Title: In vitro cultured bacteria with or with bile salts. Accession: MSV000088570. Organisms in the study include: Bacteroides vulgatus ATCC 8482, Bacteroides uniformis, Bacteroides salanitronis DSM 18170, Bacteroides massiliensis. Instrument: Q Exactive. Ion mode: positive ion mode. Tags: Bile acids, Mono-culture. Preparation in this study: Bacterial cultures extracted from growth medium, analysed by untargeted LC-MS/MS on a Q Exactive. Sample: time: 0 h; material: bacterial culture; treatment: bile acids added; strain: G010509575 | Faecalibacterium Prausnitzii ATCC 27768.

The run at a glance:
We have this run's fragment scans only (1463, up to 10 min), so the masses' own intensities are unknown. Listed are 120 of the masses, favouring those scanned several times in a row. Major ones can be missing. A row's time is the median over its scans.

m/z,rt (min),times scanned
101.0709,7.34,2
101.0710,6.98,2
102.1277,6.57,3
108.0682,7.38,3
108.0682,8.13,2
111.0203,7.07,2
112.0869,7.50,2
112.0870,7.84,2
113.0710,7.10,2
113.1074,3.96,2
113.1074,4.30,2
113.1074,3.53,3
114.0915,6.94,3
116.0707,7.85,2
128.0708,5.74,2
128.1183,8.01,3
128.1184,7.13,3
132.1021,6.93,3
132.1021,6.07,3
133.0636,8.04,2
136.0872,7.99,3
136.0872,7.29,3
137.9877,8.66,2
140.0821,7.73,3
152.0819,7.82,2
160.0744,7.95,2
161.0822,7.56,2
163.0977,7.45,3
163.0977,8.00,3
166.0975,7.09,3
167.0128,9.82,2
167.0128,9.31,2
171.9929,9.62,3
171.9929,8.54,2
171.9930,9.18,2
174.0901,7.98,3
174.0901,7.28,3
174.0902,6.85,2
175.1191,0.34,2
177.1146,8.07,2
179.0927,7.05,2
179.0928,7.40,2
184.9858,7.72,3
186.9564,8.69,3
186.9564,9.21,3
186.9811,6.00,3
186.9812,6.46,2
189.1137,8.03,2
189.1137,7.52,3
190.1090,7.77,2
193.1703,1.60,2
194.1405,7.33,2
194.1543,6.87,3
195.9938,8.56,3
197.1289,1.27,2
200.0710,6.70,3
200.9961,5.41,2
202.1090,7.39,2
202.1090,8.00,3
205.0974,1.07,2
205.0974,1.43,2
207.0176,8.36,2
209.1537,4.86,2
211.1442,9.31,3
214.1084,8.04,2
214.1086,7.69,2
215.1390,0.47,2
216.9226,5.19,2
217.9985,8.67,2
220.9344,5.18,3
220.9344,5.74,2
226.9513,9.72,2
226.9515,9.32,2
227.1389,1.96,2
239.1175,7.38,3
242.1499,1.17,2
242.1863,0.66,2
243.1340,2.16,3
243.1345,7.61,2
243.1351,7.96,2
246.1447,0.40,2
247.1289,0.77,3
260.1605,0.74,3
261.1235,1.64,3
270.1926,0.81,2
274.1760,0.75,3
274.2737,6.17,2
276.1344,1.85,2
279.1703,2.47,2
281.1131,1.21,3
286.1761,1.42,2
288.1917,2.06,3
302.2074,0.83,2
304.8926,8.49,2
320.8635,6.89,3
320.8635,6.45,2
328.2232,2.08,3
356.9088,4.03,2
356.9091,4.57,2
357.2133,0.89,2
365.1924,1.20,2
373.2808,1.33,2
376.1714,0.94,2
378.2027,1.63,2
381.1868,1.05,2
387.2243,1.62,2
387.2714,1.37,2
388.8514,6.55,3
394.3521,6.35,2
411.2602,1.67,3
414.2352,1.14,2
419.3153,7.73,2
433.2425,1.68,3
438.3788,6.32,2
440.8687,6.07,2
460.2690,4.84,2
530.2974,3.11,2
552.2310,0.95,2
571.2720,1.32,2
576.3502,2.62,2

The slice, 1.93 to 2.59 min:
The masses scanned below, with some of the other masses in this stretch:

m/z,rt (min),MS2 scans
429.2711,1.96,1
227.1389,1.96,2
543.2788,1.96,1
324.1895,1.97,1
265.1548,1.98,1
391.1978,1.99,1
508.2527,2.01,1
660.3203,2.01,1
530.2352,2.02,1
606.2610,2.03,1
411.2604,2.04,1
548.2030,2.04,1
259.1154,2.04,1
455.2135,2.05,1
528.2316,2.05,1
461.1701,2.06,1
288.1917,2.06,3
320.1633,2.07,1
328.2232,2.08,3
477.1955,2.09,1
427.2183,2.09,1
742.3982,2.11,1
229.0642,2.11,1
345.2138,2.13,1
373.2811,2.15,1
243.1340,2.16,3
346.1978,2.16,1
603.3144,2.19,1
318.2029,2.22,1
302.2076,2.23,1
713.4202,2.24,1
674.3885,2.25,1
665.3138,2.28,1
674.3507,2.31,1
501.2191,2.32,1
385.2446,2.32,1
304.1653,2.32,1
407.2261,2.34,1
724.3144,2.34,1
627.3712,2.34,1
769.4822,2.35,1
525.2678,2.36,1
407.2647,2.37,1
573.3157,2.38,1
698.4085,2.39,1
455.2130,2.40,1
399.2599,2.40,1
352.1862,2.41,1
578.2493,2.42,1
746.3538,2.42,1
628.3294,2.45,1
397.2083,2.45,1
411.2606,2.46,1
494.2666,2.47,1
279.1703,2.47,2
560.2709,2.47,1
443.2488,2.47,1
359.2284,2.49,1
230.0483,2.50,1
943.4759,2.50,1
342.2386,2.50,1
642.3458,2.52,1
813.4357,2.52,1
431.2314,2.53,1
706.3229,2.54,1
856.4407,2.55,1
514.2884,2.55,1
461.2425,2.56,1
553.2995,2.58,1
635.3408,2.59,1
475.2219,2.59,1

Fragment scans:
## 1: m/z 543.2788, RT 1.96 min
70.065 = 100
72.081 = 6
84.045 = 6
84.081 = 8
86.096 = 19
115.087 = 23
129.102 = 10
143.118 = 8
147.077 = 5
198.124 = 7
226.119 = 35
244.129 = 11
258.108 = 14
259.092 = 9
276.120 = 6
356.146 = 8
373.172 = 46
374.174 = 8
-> Likely formula C23H38N6O9 ([M+H]+, ion C23H39N6O9+).
Assigned peaks:
- m/z 70.065 C4H8N+
- m/z 72.081 C4H10N+
- m/z 84.045 C4H6NO+
- m/z 84.081 C5H10N+
- m/z 86.096 C5H12N+
- m/z 115.087 C5H11N2O+
- m/z 129.102 C6H13N2O+
- m/z 143.118 C7H15N2O+
- m/z 147.077 C5H11N2O3+
- m/z 198.124 C9H16N3O2+
- m/z 226.119 C10H16N3O3+
- m/z 244.129 C10H18N3O4+
- m/z 258.108 C10H16N3O5+
- m/z 259.092 C10H15N2O6+
- m/z 276.120 C10H18N3O6+
- m/z 356.146 C15H22N3O7+ loss of C8H17N3O2
- m/z 373.172 C15H25N4O7+ loss of C8H14N2O2
Chance of each structure for C23H38N6O9 [M+H]+:
- CCC(C)C(NC(=O)CN)C(=O)N1CCCC1C(=O)NC(CCC(N)=O)C(=O)NC(CCC(=O)O)C(=O)O (in silico): 0.10
- CC(C)CC(NC(=O)CN)C(=O)N1CCCC1C(=O)NC(CCC(N)=O)C(=O)NC(CCC(=O)O)C(=O)O (in silico): 0.07
- other: 0.83

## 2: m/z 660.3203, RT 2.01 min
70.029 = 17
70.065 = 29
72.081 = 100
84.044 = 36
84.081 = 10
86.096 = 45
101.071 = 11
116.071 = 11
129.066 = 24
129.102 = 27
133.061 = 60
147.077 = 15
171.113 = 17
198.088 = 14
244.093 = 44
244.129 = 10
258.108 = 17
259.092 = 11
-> Likely formula C27H45N7O12 ([M+H]+, ion C27H46N7O12+).
Assigned peaks:
- m/z 70.029 C3H4NO+
- m/z 70.065 C4H8N+
- m/z 72.081 C4H10N+
- m/z 84.044 C4H6NO+
- m/z 84.081 C5H10N+
- m/z 86.096 C5H12N+
- m/z 101.071 C4H9N2O+
- m/z 116.071 C5H10NO2+
- m/z 129.066 C5H9N2O2+
- m/z 129.102 C6H13N2O+
- m/z 133.061 C4H9N2O3+
- m/z 147.077 C5H11N2O3+
- m/z 171.113 C8H15N2O2+
- m/z 198.088 C8H12N3O3+
- m/z 244.093 C9H14N3O5+
- m/z 244.129 C10H18N3O4+
- m/z 258.108 C10H16N3O5+
- m/z 259.092 C10H15N2O6+

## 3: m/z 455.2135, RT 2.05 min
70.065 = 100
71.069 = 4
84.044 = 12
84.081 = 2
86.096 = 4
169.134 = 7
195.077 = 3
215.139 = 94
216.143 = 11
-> Composition C20H31N4O8+; not identified further.
Assigned peaks:
- m/z 70.065 C4H8N+
- m/z 84.044 C4H6NO+
- m/z 169.134 C9H17N2O+
- m/z 215.139 C10H19N2O3+

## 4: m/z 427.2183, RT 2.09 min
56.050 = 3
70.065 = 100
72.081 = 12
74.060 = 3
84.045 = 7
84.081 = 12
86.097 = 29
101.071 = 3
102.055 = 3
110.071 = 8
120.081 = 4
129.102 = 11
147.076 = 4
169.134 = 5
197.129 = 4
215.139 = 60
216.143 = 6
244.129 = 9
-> Likely formula C19H30N4O7 ([M+H]+, ion C19H31N4O7+).
Assigned peaks:
- m/z 70.065 C4H8N+
- m/z 72.081 C4H10N+
- m/z 84.045 C4H6NO+
- m/z 84.081 C5H10N+
- m/z 86.097 C5H12N+
- m/z 110.071 C5H8N3+
- m/z 129.102 C6H13N2O+
- m/z 169.134 C9H17N2O+
- m/z 197.129 C10H17N2O2+
- m/z 215.139 C10H19N2O3+
- m/z 244.129 C10H18N3O4+ loss of C9H13NO3

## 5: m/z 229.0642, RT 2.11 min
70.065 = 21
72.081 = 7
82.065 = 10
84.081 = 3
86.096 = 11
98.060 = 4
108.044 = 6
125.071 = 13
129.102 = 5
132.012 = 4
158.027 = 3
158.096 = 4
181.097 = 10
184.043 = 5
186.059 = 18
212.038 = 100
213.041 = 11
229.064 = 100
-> Composition C9H13N2O3S+; not identified further. Likely class: Carboxylic acids and derivatives.
Assigned peaks:
- m/z 70.065 C4H8N+ loss of C5H5NO3S
- m/z 72.081 C4H10N+ loss of C5H3NO3S
- m/z 82.065 C5H8N+ loss of C4H5NO3S
- m/z 108.044 C6H6NO+ loss of C3H7NO2S
- m/z 125.071 C6H9N2O+ loss of C3H4O2S
- m/z 129.102 C6H13N2O+ loss of C3O2S
- m/z 132.012 C4H6NO2S+ loss of C5H7NO
- m/z 181.097 C9H13N2O2+ loss of OS
- m/z 184.043 C8H10NO2S+ loss of CH3NO
- m/z 186.059 C8H12NO2S+ loss of HNCO
- m/z 212.038 C9H10NO3S+ loss of NH3
- m/z 229.064 C9H13N2O3S+ precursor

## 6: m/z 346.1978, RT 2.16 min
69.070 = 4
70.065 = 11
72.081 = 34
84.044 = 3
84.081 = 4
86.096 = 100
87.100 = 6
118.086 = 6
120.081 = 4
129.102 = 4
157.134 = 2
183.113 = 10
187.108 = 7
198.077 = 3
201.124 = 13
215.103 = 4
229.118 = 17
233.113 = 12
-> [M+H]+ of C15H27N3O6; a weak lead is Ile-Asp-Val, CCC(C)C(N)C(=O)NC(CC(=O)O)C(=O)NC(C(=O)O)C(C)C or something close to it.
Assigned peaks:
- m/z 69.070 C5H9+
- m/z 70.065 C4H8N+
- m/z 72.081 C4H10N+
- m/z 84.081 C5H10N+
- m/z 86.096 C5H12N+
- m/z 118.086 C5H12NO2+
- m/z 183.113 C9H15N2O2+ loss of C6H13NO4
- m/z 187.108 C8H15N2O3+ loss of C7H13NO3
- m/z 201.124 C9H17N2O3+ loss of C6H11NO3
- m/z 229.118 C10H17N2O4+ loss of C5H11NO2
- m/z 233.113 C9H17N2O5+ loss of C6H11NO
Chance of each structure for C15H27N3O6 [M+H]+:
- Ile-Asp-Val, CCC(C)C(N)C(=O)NC(CC(=O)O)C(=O)NC(C(=O)O)C(C)C: 0.48
- Leu-Asp-Val, CC(C)CC(N)C(=O)NC(CC(=O)O)C(=O)NC(C(=O)O)C(C)C: 0.17
- other: 0.35

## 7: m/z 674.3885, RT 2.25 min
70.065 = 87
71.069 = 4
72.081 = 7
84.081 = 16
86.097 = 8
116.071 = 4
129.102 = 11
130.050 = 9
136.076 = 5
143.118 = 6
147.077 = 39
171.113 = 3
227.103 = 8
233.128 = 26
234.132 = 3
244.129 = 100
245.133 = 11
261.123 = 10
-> Composition C33H52N7O8+; not identified further.
Assigned peaks:
- m/z 70.065 C4H8N+
- m/z 72.081 C4H10N+
- m/z 84.081 C5H10N+
- m/z 86.097 C5H12N+
- m/z 129.102 C6H13N2O+
- m/z 130.050 C5H8NO3+
- m/z 136.076 C8H10NO+
- m/z 143.118 C7H15N2O+
- m/z 147.077 C5H11N2O3+
- m/z 227.103 C10H15N2O4+
- m/z 233.128 C13H17N2O2+
- m/z 244.129 C10H18N3O4+
- m/z 261.123 C14H17N2O3+

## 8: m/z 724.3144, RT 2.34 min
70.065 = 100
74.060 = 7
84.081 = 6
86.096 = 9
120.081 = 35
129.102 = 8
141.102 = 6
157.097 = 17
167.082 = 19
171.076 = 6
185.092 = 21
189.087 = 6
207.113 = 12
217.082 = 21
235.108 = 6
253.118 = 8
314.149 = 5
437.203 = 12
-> Likely formula C31H45N7O13 ([M+H]+, ion C31H46N7O13+).
Assigned peaks:
- m/z 70.065 C4H8N+
- m/z 74.060 C3H8NO+
- m/z 84.081 C5H10N+
- m/z 86.096 C5H12N+
- m/z 120.081 C8H10N+
- m/z 129.102 C6H13N2O+
- m/z 141.102 C7H13N2O+
- m/z 157.097 C7H13N2O2+
- m/z 167.082 C8H11N2O2+
- m/z 171.076 C7H11N2O3+
- m/z 185.092 C8H13N2O3+
- m/z 189.087 C7H13N2O4+
- m/z 207.113 C11H15N2O2+
- m/z 217.082 C8H13N2O5+
- m/z 235.108 C12H15N2O3+
- m/z 253.118 C12H17N2O4+
- m/z 314.149 C17H20N3O3+
Chance of each structure for C31H45N7O13 [M+H]+:
- CC(NC(=O)C(CC(=O)O)NC(=O)C(N)C(C)O)C(=O)N1CCCC1C(=O)NC(CO)C(=O)NC(Cc1ccccc1)C(=O)NC(CO)C(=O)O (in silico): 0.20
- other: 0.80

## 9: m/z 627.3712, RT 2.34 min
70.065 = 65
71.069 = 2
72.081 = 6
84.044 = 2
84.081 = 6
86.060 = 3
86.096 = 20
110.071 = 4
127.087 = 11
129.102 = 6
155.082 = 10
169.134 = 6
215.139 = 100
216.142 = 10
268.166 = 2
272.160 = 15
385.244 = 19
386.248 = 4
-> Likely formula C29H50N6O9 ([M+H]+, ion C29H51N6O9+).
Assigned peaks:
- m/z 70.065 C4H8N+
- m/z 72.081 C4H10N+
- m/z 84.081 C5H10N+
- m/z 86.096 C5H12N+
- m/z 127.087 C6H11N2O+
- m/z 129.102 C6H13N2O+
- m/z 155.082 C7H11N2O2+
- m/z 169.134 C9H17N2O+
- m/z 215.139 C10H19N2O3+
- m/z 272.160 C12H22N3O4+

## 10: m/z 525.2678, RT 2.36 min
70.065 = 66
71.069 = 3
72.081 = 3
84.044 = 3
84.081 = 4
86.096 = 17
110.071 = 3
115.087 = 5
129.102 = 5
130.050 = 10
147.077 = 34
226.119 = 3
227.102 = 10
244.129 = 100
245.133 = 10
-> Composition C23H37N6O8+; not identified further.
Assigned peaks:
- m/z 70.065 C4H8N+
- m/z 86.096 C5H12N+
- m/z 115.087 C5H11N2O+
- m/z 129.102 C6H13N2O+
- m/z 130.050 C5H8NO3+
- m/z 147.077 C5H11N2O3+
- m/z 227.102 C10H15N2O4+
- m/z 244.129 C10H18N3O4+

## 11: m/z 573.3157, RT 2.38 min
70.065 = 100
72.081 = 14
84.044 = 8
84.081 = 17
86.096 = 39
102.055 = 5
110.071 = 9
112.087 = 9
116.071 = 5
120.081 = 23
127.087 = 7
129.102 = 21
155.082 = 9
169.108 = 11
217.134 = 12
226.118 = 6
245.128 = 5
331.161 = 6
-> [M+H]+ of C27H40N8O6; a weak lead is NC(N)=NCCCC(N)C(=O)NCC(=O)N1CCCC1C(=O)NC(Cc1ccccc1)C(=O)N1CCCC1C(=O)O or something close to it. This scan alone may not settle the call.
Assigned peaks:
- m/z 70.065 C4H8N+
- m/z 72.081 C4H10N+
- m/z 84.044 C4H6NO+
- m/z 84.081 C5H10N+
- m/z 86.096 C5H12N+
- m/z 102.055 C4H8NO2+
- m/z 110.071 C5H8N3+
- m/z 112.087 C5H10N3+
- m/z 116.071 C5H10NO2+
- m/z 120.081 C8H10N+
- m/z 127.087 C6H11N2O+
- m/z 129.102 C6H13N2O+
- m/z 155.082 C7H11N2O2+
- m/z 169.108 C7H13N4O+
- m/z 217.134 C13H17N2O+
- m/z 226.118 C10H16N3O3+
- m/z 245.128 C14H17N2O2+
- m/z 331.161 C13H23N4O6+

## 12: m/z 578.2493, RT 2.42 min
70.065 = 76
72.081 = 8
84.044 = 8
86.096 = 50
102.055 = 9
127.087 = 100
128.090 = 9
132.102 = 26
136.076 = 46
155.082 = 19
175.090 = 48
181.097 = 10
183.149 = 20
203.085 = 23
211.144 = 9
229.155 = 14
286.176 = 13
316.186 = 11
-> Likely formula C23H39N5O10S ([M+H]+, ion C23H40N5O10S+).
Assigned peaks:
- m/z 70.065 C4H8N+
- m/z 72.081 C4H10N+
- m/z 84.044 C4H6NO+
- m/z 86.096 C5H12N+
- m/z 102.055 C4H8NO2+
- m/z 127.087 C6H11N2O+
- m/z 132.102 C6H14NO2+
- m/z 136.076 C8H10NO+
- m/z 155.082 C7H11N2O2+
- m/z 175.090 C7H15N2OS+
- m/z 181.097 C9H13N2O2+
- m/z 183.149 C10H19N2O+
- m/z 211.144 C11H19N2O2+
- m/z 229.155 C11H21N2O3+
- m/z 286.176 C13H24N3O4+
- m/z 316.186 C14H26N3O5+

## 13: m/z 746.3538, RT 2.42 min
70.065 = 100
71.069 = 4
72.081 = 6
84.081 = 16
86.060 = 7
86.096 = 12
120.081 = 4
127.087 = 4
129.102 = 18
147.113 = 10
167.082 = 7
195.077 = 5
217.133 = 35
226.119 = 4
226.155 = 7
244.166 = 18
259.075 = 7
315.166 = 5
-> Composition C35H52N7O9S+; not identified further.
Assigned peaks:
- m/z 70.065 C4H8N+
- m/z 72.081 C4H10N+
- m/z 84.081 C5H10N+
- m/z 86.060 C4H8NO+
- m/z 86.096 C5H12N+
- m/z 120.081 C8H10N+
- m/z 127.087 C6H11N2O+
- m/z 129.102 C6H13N2O+
- m/z 147.113 C6H15N2O2+
- m/z 167.082 C8H11N2O2+
- m/z 195.077 C9H11N2O3+
- m/z 217.133 C13H17N2O+
- m/z 226.119 C10H16N3O3+
- m/z 226.155 C11H20N3O2+
- m/z 244.166 C11H22N3O3+
- m/z 259.075 C10H15N2O4S+

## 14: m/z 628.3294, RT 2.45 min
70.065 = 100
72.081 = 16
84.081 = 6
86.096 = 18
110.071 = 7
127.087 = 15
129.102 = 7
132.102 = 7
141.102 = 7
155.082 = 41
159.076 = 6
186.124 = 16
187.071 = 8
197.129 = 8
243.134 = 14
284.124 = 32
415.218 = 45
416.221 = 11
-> Likely formula C27H45N7O10 ([M+H]+, ion C27H46N7O10+).
Assigned peaks:
- m/z 70.065 C4H8N+
- m/z 72.081 C4H10N+
- m/z 84.081 C5H10N+
- m/z 86.096 C5H12N+
- m/z 110.071 C5H8N3+
- m/z 127.087 C6H11N2O+
- m/z 129.102 C6H13N2O+
- m/z 132.102 C6H14NO2+
- m/z 141.102 C7H13N2O+
- m/z 155.082 C7H11N2O2+
- m/z 159.076 C6H11N2O3+
- m/z 186.124 C8H16N3O2+
- m/z 187.071 C7H11N2O4+
- m/z 197.129 C10H17N2O2+
- m/z 243.134 C11H19N2O4+
- m/z 284.124 C12H18N3O5+
- m/z 415.218 C18H31N4O7+

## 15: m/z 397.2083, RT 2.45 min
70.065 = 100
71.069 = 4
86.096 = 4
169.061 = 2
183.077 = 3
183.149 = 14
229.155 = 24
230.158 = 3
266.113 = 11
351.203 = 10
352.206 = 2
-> Likely formula C18H28N4O6 ([M+H]+, ion C18H29N4O6+). Likely class: Polypeptides.
Assigned peaks:
- m/z 70.065 C4H8N+
- m/z 183.149 C10H19N2O+
- m/z 229.155 C11H21N2O3+ loss of C7H8N2O3
- m/z 266.113 C12H16N3O4+ loss of C6H13NO2
- m/z 351.203 C17H27N4O4+ loss of CH2O2
Chance of each structure for C18H28N4O6 [M+H]+:
- CCC(C)C(NC(=O)C1CCCN1C(=O)CNC(=O)C1CCC(=O)N1)C(=O)O (in silico): 0.11
- CC(C)CC(NC(=O)C1CCCN1C(=O)CNC(=O)C1CCC(=O)N1)C(=O)O (in silico): 0.03
- other: 0.86

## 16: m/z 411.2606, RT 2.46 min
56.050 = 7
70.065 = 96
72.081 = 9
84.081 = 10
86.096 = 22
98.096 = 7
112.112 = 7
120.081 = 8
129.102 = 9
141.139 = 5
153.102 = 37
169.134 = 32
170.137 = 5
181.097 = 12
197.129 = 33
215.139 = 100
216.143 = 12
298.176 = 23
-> Likely formula C20H34N4O5 ([M+H]+, ion C20H35N4O5+).
Assigned peaks:
- m/z 56.050 C3H6N+
- m/z 70.065 C4H8N+
- m/z 72.081 C4H10N+
- m/z 84.081 C5H10N+
- m/z 86.096 C5H12N+
- m/z 98.096 C6H12N+
- m/z 112.112 C7H14N+
- m/z 120.081 C8H10N+
- m/z 129.102 C6H13N2O+
- m/z 141.139 C8H17N2+
- m/z 153.102 C8H13N2O+
- m/z 169.134 C9H17N2O+
- m/z 181.097 C9H13N2O2+
- m/z 197.129 C10H17N2O2+
- m/z 215.139 C10H19N2O3+ loss of C10H16N2O2
- m/z 298.176 C14H24N3O4+ loss of C6H11NO

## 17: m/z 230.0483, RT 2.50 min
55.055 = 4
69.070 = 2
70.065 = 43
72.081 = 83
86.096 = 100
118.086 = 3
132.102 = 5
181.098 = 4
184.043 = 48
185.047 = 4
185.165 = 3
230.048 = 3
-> Tentative composition C9H12NO4S+. The call may need more than this one scan.

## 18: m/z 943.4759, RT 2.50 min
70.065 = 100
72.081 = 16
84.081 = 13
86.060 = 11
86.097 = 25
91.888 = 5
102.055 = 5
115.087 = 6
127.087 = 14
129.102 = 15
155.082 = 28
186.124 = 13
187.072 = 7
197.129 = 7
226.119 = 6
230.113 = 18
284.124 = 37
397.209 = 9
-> Tentative composition C40H67N10O16+.
Assigned peaks:
- m/z 70.065 C4H8N+
- m/z 72.081 C4H10N+
- m/z 84.081 C5H10N+
- m/z 86.060 C4H8NO+
- m/z 86.097 C5H12N+
- m/z 102.055 C4H8NO2+
- m/z 115.087 C5H11N2O+
- m/z 127.087 C6H11N2O+
- m/z 129.102 C6H13N2O+
- m/z 155.082 C7H11N2O2+
- m/z 186.124 C8H16N3O2+
- m/z 187.072 C7H11N2O4+
- m/z 197.129 C10H17N2O2+
- m/z 226.119 C10H16N3O3+
- m/z 230.113 C9H16N3O4+
- m/z 284.124 C12H18N3O5+

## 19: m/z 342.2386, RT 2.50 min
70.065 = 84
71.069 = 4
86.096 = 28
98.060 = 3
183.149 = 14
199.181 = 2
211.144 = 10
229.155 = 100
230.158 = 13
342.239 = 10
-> Putatively diprotin A (C17H31N3O4, [M+H]+): C1CCN(C(=O)C(N)C(C)CC)C1C(=O)NC(C(=O)O)C(C)CC Regioisomers cannot be ruled out by MS2.
Assigned peaks:
- m/z 70.065 C4H8N+
- m/z 86.096 C5H12N+
- m/z 98.060 C5H8NO+
- m/z 183.149 C10H19N2O+ loss of C7H13NO3
- m/z 211.144 C11H19N2O2+ loss of C6H13NO2
- m/z 229.155 C11H21N2O3+ loss of C6H11NO
- m/z 342.239 C17H32N3O4+ precursor

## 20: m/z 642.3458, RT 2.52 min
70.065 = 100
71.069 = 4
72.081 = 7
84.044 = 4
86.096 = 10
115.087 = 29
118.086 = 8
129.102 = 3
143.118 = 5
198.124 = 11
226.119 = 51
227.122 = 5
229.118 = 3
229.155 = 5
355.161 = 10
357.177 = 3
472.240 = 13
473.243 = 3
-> Likely formula C28H47N7O10 ([M+H]+, ion C28H48N7O10+).
Assigned peaks:
- m/z 70.065 C4H8N+
- m/z 72.081 C4H10N+
- m/z 86.096 C5H12N+
- m/z 115.087 C5H11N2O+
- m/z 118.086 C5H12NO2+
- m/z 143.118 C7H15N2O+
- m/z 198.124 C9H16N3O2+
- m/z 226.119 C10H16N3O3+
- m/z 229.155 C11H21N2O3+
- m/z 472.240 C20H34N5O8+ loss of C8H14N2O2

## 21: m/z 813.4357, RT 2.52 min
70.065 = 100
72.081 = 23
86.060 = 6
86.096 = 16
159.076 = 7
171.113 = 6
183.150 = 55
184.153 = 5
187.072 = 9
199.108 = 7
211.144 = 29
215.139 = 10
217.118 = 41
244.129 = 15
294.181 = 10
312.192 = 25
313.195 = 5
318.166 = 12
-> Likely formula C36H60N8O13 ([M+H]+, ion C36H61N8O13+).
Assigned peaks:
- m/z 70.065 C4H8N+
- m/z 72.081 C4H10N+
- m/z 86.060 C4H8NO+
- m/z 86.096 C5H12N+
- m/z 159.076 C6H11N2O3+
- m/z 171.113 C8H15N2O2+
- m/z 183.150 C10H19N2O+
- m/z 187.072 C7H11N2O4+
- m/z 199.108 C9H15N2O3+
- m/z 211.144 C11H19N2O2+
- m/z 215.139 C10H19N2O3+
- m/z 217.118 C9H17N2O4+
- m/z 244.129 C10H18N3O4+
- m/z 294.181 C15H24N3O3+
- m/z 312.192 C15H26N3O4+
- m/z 318.166 C13H24N3O6+

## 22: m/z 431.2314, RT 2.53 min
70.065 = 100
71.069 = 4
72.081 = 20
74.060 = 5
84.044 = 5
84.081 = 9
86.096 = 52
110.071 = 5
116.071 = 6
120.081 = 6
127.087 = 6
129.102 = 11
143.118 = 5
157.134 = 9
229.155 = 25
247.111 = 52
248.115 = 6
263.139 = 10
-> Likely formula C19H34N4O5S ([M+H]+, ion C19H35N4O5S+).
Assigned peaks:
- m/z 70.065 C4H8N+
- m/z 72.081 C4H10N+
- m/z 74.060 C3H8NO+
- m/z 84.044 C4H6NO+
- m/z 84.081 C5H10N+
- m/z 86.096 C5H12N+
- m/z 110.071 C5H8N3+
- m/z 116.071 C5H10NO2+
- m/z 120.081 C8H10N+
- m/z 127.087 C6H11N2O+
- m/z 129.102 C6H13N2O+
- m/z 143.118 C7H15N2O+
- m/z 157.134 C8H17N2O+
- m/z 229.155 C11H21N2O3+
- m/z 247.111 C10H19N2O3S+ loss of C9H16N2O2
- m/z 263.139 C14H19N2O3+

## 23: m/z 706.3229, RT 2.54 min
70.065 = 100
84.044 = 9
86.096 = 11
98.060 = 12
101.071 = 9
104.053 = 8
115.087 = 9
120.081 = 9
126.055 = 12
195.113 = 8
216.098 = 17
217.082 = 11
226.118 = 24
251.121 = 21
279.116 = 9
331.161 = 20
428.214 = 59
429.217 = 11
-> Likely formula C32H47N7O9S ([M+H]+, ion C32H48N7O9S+). Likely class: Polypeptides.
Assigned peaks:
- m/z 70.065 C4H8N+
- m/z 84.044 C4H6NO+
- m/z 86.096 C5H12N+
- m/z 98.060 C5H8NO+
- m/z 101.071 C4H9N2O+
- m/z 104.053 C4H10NS+
- m/z 115.087 C5H11N2O+
- m/z 120.081 C8H10N+
- m/z 126.055 C6H8NO2+
- m/z 195.113 C10H15N2O2+
- m/z 216.098 C8H14N3O4+
- m/z 217.082 C8H13N2O5+
- m/z 226.118 C10H16N3O3+
- m/z 251.121 C13H19N2OS+
- m/z 331.161 C13H23N4O6+
- m/z 428.214 C18H30N5O7+
Chance of each structure for C32H47N7O9S [M+H]+:
- CSCCC(N)C(=O)NC(Cc1ccccc1)C(=O)N1CCCC1C(=O)N1CCCC1C(=O)NC(CCC(N)=O)C(=O)NC(CO)C(=O)O (in silico): 0.18
- other: 0.82

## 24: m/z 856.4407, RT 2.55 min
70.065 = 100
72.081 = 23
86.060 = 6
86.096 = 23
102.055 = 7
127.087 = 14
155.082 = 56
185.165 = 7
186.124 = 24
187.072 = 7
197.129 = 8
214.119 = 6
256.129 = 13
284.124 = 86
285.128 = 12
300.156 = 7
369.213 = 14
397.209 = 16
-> Composition C37H62N9O14+; not identified further.
Assigned peaks:
- m/z 70.065 C4H8N+
- m/z 72.081 C4H10N+
- m/z 86.060 C4H8NO+
- m/z 86.096 C5H12N+
- m/z 102.055 C4H8NO2+
- m/z 127.087 C6H11N2O+
- m/z 155.082 C7H11N2O2+
- m/z 185.165 C10H21N2O+
- m/z 186.124 C8H16N3O2+
- m/z 187.072 C7H11N2O4+
- m/z 197.129 C10H17N2O2+
- m/z 214.119 C9H16N3O3+
- m/z 256.129 C11H18N3O4+
- m/z 284.124 C12H18N3O5+
- m/z 300.156 C13H22N3O5+

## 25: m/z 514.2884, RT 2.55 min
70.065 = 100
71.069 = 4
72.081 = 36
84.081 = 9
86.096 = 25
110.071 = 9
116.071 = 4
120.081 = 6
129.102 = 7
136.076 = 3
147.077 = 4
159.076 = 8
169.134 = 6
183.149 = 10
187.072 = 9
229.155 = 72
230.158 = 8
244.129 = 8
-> Composition C23H40N5O8+; not identified further.
Assigned peaks:
- m/z 70.065 C4H8N+
- m/z 72.081 C4H10N+
- m/z 84.081 C5H10N+
- m/z 86.096 C5H12N+
- m/z 110.071 C5H8N3+
- m/z 120.081 C8H10N+
- m/z 129.102 C6H13N2O+
- m/z 147.077 C5H11N2O3+
- m/z 159.076 C6H11N2O3+
- m/z 169.134 C9H17N2O+
- m/z 183.149 C10H19N2O+
- m/z 187.072 C7H11N2O4+
- m/z 229.155 C11H21N2O3+
- m/z 244.129 C10H18N3O4+

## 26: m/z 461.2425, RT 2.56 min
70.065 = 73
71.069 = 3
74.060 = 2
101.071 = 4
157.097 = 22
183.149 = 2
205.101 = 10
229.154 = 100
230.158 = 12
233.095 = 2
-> Composition C20H37N4O6S+; not identified further.
Assigned peaks:
- m/z 70.065 C4H8N+
- m/z 157.097 C7H13N2O2+
- m/z 229.154 C11H21N2O3+

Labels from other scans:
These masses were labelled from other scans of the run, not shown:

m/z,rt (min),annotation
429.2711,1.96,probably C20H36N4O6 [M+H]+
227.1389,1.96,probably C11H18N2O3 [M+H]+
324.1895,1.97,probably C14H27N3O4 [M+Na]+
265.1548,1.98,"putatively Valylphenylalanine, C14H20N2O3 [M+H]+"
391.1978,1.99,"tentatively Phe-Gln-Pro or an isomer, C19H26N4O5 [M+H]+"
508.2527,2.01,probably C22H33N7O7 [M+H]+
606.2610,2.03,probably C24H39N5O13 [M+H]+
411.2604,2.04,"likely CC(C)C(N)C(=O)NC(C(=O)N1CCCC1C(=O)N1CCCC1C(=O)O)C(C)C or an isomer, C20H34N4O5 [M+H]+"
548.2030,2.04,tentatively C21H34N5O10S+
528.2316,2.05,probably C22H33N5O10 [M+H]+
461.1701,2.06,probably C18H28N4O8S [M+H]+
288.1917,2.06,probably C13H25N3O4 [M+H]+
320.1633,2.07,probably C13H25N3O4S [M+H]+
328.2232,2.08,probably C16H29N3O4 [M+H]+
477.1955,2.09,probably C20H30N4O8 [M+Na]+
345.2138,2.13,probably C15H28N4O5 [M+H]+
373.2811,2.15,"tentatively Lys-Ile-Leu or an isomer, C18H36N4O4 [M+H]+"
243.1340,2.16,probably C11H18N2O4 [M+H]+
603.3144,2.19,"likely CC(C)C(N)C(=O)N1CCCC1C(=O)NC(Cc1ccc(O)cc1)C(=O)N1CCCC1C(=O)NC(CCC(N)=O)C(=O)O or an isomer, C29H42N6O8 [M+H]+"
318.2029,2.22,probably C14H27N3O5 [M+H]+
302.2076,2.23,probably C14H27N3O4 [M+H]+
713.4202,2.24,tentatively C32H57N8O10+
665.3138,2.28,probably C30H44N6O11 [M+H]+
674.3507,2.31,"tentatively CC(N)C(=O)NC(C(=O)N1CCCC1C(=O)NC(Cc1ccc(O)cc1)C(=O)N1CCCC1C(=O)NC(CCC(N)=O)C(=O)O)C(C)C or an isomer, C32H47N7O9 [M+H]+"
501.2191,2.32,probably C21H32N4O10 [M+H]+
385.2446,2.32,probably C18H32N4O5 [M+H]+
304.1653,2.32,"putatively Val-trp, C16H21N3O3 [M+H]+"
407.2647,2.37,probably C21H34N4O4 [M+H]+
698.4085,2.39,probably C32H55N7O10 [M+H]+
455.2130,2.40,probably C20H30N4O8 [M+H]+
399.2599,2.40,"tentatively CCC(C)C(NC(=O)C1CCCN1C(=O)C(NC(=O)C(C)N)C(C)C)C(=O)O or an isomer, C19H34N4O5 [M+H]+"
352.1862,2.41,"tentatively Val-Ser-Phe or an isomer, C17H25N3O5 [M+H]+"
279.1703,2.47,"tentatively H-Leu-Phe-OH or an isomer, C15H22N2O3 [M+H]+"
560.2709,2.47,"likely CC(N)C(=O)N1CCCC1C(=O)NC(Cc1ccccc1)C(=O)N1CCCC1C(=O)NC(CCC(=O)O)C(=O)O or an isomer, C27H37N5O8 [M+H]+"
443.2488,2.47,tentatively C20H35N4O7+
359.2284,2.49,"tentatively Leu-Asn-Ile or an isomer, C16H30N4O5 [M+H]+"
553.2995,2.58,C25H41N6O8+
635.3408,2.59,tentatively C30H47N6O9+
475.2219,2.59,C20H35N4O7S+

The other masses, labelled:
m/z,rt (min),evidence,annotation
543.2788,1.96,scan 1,probably C23H38N6O9 [M+H]+
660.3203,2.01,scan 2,probably C27H45N7O12 [M+H]+
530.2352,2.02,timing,probably [M+Na]+ of the molecule that gives 508.2527 (C22H33N7O7)
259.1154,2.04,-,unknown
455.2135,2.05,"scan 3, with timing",probably [M+H]+ of the molecule that gives 477.1955 (C20H30N4O8)
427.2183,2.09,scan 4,probably C19H30N4O7 [M+H]+
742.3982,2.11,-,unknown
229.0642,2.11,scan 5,C9H13N2O3S+
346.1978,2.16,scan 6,"tentatively Ile-Asp-Val or an isomer, C15H27N3O6 [M+H]+"
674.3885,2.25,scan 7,C33H52N7O8+
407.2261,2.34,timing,probably [M+Na]+ of the molecule that gives 385.2446 (C18H32N4O5)
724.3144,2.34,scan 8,probably C31H45N7O13 [M+H]+
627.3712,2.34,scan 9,probably C29H50N6O9 [M+H]+
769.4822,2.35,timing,probably [2M+H]+ of the molecule that gives 385.2446 (C18H32N4O5)
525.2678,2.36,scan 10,C23H37N6O8+
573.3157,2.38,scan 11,"tentatively NC(N)=NCCCC(N)C(=O)NCC(=O)N1CCCC1C(=O)NC(Cc1ccccc1)C(=O)N1CCCC1C(=O)O or an isomer, C27H40N8O6 [M+H]+"
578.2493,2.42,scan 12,probably C23H39N5O10S [M+H]+
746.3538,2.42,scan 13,C35H52N7O9S+
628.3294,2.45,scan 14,probably C27H45N7O10 [M+H]+
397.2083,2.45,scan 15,probably C18H28N4O6 [M+H]+
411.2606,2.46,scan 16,probably C20H34N4O5 [M+H]+
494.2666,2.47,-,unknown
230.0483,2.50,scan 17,tentatively C9H12NO4S+
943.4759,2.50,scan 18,tentatively C40H67N10O16+
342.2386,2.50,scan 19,"putatively diprotin A or an isomer, C17H31N3O4 [M+H]+"
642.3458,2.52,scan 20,probably C28H47N7O10 [M+H]+
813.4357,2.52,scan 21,probably C36H60N8O13 [M+H]+
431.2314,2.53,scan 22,probably C19H34N4O5S [M+H]+
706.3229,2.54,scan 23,probably C32H47N7O9S [M+H]+
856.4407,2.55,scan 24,C37H62N9O14+
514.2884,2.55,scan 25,C23H40N5O8+
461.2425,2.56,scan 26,C20H37N4O6S+

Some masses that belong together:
- At 2.01 min, 2 masses probably come from one molecule, C22H33N7O7: 508.2527 [M+H]+ and 530.2352 [M+Na]+.
- At 2.09 min, 2 masses probably come from one molecule, C20H30N4O8: 477.1955 [M+Na]+ and 455.2135 [M+H]+.
- At 2.32 min, 3 masses probably come from one molecule, C18H32N4O5: 385.2446 [M+H]+, 407.2261 [M+Na]+ and 769.4822 [2M+H]+.